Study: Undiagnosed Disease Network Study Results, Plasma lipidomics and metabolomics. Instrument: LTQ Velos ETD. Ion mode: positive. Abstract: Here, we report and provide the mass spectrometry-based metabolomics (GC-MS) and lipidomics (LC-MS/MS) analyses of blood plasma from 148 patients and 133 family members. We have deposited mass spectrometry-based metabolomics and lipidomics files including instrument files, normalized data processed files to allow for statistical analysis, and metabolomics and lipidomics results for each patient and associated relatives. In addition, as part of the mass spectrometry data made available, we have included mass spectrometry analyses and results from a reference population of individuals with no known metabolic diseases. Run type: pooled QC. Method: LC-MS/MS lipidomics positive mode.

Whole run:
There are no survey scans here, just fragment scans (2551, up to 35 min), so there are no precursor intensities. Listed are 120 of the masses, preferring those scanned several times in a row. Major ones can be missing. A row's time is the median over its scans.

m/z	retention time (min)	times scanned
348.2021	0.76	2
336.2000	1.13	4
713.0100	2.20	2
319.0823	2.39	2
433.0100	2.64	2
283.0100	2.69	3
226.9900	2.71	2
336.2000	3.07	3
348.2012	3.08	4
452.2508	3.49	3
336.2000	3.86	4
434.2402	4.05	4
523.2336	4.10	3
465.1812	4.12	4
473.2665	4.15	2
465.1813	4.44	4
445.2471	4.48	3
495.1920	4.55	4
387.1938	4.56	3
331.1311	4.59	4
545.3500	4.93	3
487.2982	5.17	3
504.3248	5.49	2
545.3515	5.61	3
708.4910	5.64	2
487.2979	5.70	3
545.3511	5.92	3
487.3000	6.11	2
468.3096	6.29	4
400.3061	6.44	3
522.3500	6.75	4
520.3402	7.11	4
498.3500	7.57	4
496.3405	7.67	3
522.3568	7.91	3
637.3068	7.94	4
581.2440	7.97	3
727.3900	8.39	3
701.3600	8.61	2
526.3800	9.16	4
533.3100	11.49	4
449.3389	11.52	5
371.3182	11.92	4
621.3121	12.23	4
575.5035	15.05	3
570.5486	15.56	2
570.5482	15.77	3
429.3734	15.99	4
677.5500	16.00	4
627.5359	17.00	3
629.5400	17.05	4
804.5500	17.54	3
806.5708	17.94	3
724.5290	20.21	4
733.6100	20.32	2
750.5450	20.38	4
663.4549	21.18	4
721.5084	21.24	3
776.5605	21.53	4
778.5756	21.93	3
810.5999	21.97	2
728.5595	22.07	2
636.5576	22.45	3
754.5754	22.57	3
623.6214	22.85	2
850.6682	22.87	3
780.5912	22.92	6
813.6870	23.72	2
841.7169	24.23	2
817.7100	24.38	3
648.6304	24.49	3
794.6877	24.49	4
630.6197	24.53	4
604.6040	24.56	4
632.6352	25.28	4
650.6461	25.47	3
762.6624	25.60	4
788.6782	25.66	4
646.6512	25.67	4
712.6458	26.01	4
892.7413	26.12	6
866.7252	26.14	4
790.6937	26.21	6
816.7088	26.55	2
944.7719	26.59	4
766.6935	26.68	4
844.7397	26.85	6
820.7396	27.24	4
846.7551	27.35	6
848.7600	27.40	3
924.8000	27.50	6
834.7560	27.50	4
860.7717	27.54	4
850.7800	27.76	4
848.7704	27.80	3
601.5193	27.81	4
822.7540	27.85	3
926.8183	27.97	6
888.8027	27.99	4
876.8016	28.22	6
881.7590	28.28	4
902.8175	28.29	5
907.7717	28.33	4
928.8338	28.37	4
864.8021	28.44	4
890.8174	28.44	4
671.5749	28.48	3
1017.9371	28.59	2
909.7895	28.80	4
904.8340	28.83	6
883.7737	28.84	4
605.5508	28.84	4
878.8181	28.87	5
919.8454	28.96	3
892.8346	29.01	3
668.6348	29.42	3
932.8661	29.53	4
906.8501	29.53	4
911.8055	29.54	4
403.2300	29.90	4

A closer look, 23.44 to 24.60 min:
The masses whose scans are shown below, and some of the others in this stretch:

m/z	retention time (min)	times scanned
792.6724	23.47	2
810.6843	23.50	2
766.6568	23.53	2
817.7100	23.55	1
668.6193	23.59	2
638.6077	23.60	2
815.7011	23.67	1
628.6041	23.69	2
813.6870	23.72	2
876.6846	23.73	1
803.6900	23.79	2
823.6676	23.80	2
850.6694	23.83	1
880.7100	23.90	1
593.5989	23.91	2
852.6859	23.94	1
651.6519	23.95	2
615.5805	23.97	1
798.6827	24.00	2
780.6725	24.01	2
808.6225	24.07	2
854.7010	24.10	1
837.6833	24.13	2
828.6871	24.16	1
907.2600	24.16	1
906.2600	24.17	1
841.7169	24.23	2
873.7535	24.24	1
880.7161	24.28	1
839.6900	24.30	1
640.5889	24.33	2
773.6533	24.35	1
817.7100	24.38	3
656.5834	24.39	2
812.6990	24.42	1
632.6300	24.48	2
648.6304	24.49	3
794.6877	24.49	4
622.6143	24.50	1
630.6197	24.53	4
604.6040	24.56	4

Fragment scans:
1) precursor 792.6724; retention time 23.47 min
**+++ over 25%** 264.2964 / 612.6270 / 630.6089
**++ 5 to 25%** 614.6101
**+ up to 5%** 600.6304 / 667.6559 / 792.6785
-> Best ion formula, uncertain: C48H90NO7+. A better scan would help confirm this.

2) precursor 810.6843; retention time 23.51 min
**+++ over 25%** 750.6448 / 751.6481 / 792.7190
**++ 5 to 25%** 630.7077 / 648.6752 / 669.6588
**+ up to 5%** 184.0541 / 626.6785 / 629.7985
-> Ion formula C48H92NO8+; adduct and structure open. A better scan would help confirm this. Some main peaks are unassigned, so the spectrum may be mixed.

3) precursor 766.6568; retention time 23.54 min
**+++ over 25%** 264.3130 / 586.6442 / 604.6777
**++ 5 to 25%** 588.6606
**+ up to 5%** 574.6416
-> Likely formula C46H89NO8 ([M+H-H2O]+, ion C46H88NO7+). A better scan would help confirm this.
Peaks:
- 604.6777 C42H86N+

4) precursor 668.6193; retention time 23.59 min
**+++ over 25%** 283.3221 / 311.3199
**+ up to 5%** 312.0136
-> Best ion formula, uncertain: C41H82NO5+. A better scan would help confirm this.

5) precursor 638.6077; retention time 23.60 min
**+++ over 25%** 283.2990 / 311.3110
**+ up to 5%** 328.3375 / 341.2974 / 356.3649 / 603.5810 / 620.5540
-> Best ion formula, uncertain: C40H80NO4+. A better scan would help confirm this.

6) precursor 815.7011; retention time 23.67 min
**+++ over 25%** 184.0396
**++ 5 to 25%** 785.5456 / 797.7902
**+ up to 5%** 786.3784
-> Ion formula C47H96N2O6P+; adduct and structure open. A better scan would help confirm this.

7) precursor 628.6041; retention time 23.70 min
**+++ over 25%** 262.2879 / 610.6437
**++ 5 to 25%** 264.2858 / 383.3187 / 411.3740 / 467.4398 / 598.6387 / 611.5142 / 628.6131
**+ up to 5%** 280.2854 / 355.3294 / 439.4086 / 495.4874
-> Ion formula C42H78NO2+; adduct and structure open. A better scan would help confirm this. Some main peaks are unassigned, so the spectrum may be mixed.

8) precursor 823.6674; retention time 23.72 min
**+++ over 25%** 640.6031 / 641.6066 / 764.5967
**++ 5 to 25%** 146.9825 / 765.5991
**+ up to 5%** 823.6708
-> Likely formula C46H93N2O6P ([M+Na]+, ion C46H93N2NaO6P+). Class: Sphingolipids.
Peaks:
- 823.6708 C46H93N2NaO6P+ precursor
- 764.5967 C43H84NNaO6P+ loss of C3H9N
- 146.9825 C2H5NaO4P+

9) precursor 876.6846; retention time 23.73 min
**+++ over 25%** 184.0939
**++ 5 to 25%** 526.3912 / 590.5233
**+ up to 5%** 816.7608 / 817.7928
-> Best ion formula, uncertain: C52H95NO7P+. A better scan would help confirm this.

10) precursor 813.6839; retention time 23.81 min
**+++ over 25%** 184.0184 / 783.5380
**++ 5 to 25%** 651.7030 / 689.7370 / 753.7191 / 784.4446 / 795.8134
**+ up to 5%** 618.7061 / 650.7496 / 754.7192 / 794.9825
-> Best ion formula, uncertain: C47H94N2O6P+. A better scan would help confirm this.

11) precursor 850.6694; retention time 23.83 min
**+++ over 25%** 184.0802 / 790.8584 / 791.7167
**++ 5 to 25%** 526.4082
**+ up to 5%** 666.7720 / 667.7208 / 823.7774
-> Ion formula C50H93NO7P+; adduct and structure open. A better scan would help confirm this. Some main peaks are unassigned, so the spectrum may be mixed.

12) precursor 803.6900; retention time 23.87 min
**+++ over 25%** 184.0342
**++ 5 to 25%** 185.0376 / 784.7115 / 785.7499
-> Best ion formula, uncertain: C46H94N2O6P+. The selected precursor is its M+2 isotope peak.

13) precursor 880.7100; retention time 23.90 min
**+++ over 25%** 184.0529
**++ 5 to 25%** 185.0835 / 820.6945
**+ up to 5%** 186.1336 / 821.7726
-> A weak lead: PC O-44:5, C52H96NO7P, [M+H]+. The selected precursor is its M+2 isotope peak.

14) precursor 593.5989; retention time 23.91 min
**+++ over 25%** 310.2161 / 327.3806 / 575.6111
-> Best ion formula, uncertain: C38H77N2O2+. A better scan would help confirm this. Some main peaks are unassigned, so the spectrum may be mixed.

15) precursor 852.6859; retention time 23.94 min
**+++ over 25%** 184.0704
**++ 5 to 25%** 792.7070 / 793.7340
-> Best ion formula, uncertain: C50H95NO7P+.

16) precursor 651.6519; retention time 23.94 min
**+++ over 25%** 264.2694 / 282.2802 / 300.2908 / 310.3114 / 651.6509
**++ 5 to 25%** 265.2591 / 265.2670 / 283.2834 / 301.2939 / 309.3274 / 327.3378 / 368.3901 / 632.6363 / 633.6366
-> Reads as inorganic or metal-containing ion. A better scan would help confirm this.

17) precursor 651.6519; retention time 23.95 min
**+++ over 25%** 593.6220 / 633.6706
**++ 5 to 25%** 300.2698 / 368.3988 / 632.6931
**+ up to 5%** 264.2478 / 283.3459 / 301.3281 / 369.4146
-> Reads as inorganic or metal-containing ion. A better scan would help confirm this.

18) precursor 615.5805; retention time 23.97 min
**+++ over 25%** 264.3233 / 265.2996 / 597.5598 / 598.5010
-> Best ion formula, uncertain: C38H76N2NaO2+. This ion alone may not settle the call.

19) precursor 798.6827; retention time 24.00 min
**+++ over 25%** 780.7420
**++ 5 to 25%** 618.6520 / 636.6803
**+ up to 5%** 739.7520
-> Ion formula C47H92NO8+; adduct and structure open. A better scan would help confirm this. Some main peaks are unassigned, so the spectrum may be mixed.

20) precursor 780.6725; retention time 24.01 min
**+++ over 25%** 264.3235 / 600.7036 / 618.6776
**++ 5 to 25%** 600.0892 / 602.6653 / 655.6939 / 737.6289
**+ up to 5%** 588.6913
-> Ion formula C47H90NO7+; adduct and structure open. A better scan would help confirm this. Some main peaks are unassigned, so the spectrum may be mixed.

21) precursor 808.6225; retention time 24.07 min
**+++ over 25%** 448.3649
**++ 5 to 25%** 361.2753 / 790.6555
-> Best ion formula, uncertain: C47H87NO7P+.

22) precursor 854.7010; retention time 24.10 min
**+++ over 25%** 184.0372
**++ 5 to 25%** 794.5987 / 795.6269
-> Best ion formula, uncertain: C50H97NO7P+. A better scan would help confirm this.
Peaks:
- 795.6269 C47H88O7P+ loss of C3H9N
- 184.0372 C4H11NO5P+

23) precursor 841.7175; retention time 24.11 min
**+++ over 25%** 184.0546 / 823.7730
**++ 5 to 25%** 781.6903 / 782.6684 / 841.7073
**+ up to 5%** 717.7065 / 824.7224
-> Best ion formula, uncertain: C49H98N2O6P+. A better scan would help confirm this. Some main peaks are unassigned, so the spectrum may be mixed.

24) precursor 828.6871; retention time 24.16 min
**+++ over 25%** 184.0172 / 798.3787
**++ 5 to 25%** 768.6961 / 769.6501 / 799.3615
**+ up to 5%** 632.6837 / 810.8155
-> Probably PC O-40:2, C48H94NO7P, as [M+H]+. A better scan would help confirm this.
Peaks:
- 769.6501 C46H90O6P+ loss of C2H5NO
- 184.0172 C7H7NO3P+

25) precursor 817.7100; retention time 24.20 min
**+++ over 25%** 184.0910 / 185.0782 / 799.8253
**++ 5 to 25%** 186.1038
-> Best ion formula, uncertain: C47H96N2O6P+. The selected precursor is its M+2 isotope peak.

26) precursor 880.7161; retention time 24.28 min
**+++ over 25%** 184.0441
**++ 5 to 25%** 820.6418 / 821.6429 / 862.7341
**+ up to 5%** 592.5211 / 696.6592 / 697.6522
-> Ion formula C52H99NO7P+; adduct and structure open. Class: Glycerophospholipids. A better scan would help confirm this.
Peaks:
- 821.6429 C49H90O7P+ loss of C3H9N
- 697.6522 C47H85O3+

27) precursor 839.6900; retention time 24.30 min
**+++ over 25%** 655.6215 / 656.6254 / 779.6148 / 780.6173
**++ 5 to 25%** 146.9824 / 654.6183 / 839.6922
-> Best ion formula, uncertain: C47H95N2NaO6P+. The selected precursor is its M+2 isotope peak.

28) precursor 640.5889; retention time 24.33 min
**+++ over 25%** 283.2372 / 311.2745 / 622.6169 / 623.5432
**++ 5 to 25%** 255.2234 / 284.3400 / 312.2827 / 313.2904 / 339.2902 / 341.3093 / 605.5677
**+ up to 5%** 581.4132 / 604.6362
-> Best ion formula, uncertain: C39H78NO5+.

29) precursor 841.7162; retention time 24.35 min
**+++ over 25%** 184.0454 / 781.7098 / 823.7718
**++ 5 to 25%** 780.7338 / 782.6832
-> Best ion formula, uncertain: C49H98N2O6P+. A better scan would help confirm this.

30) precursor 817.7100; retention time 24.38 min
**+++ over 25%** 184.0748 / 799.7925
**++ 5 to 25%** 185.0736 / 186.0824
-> Best ion formula, uncertain: C47H96N2O6P+. The selected precursor is its M+2 isotope peak.

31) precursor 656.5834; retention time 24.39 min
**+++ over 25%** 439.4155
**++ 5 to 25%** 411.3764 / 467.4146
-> Best ion formula, uncertain: C39H78NO6+.
Peaks:
- 439.4155 C28H55O3+

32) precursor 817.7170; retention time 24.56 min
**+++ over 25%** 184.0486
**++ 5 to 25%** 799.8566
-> Ion formula C47H98N2O6P+; adduct and structure open. A better scan would help confirm this.

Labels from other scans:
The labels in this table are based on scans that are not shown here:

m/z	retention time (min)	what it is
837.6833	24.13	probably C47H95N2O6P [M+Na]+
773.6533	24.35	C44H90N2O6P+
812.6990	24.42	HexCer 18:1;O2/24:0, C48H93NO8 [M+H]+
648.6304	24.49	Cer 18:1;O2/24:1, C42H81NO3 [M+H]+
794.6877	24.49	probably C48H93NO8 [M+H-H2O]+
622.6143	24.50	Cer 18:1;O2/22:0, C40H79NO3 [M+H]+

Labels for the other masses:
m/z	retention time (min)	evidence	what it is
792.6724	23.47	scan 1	tentatively C48H90NO7+
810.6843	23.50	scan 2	probably C48H92NO8+ (the spectrum may be mixed)
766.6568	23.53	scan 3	probably C46H89NO8 [M+H-H2O]+
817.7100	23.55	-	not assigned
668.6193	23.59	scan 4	tentatively C41H82NO5+
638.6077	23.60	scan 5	tentatively C40H80NO4+
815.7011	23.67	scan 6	probably C47H96N2O6P+
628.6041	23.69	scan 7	probably C42H78NO2+ (the spectrum may be mixed)
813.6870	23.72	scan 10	tentatively C47H94N2O6P+
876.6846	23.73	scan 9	tentatively C52H95NO7P+
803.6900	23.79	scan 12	perhaps an isotope peak of C46H94N2O6P+
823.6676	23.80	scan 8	probably C46H93N2O6P [M+Na]+
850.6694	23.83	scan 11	probably C50H93NO7P+ (the spectrum may be mixed)
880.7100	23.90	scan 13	perhaps an isotope peak of C52H97NO7P+
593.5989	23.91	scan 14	tentatively C38H77N2O2+ (the spectrum may be mixed)
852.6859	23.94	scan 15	tentatively C50H95NO7P+
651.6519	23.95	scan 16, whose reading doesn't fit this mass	not assigned
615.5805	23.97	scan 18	tentatively C38H76N2NaO2+
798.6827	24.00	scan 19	probably C47H92NO8+ (the spectrum may be mixed)
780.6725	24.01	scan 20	probably C47H90NO7+ (the spectrum may be mixed)
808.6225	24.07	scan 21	tentatively C47H87NO7P+
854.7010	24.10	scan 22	tentatively C50H97NO7P+
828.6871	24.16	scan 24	likely PC O-40:2, C48H94NO7P [M+H]+
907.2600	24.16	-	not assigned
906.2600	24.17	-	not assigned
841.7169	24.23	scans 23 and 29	tentatively C49H98N2O6P+ (the spectrum may be mixed)
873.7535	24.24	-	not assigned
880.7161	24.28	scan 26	probably C52H99NO7P+
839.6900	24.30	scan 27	perhaps an isotope peak of C47H95N2NaO6P+
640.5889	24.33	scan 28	tentatively C39H78NO5+
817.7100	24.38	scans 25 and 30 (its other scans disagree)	perhaps an isotope peak of C47H96N2O6P+
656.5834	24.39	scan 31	tentatively C39H78NO6+
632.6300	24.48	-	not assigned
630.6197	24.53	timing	probably [M+H-H2O]+ of the molecule that gives 648.6304 (Cer 18:1;O2/24:1)
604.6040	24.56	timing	probably [M+H-H2O]+ of the molecule that gives 622.6143 (Cer 18:1;O2/22:0)

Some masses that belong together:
- At 24.49 min, 2 masses probably come from one molecule, Cer 18:1;O2/24:1 (C42H81NO3): 648.6304 [M+H]+ and 630.6197 [M+H-H2O]+.
- At 24.50 min, 2 masses probably come from one molecule, Cer 18:1;O2/22:0 (C40H79NO3): 622.6143 [M+H]+ and 604.6040 [M+H-H2O]+.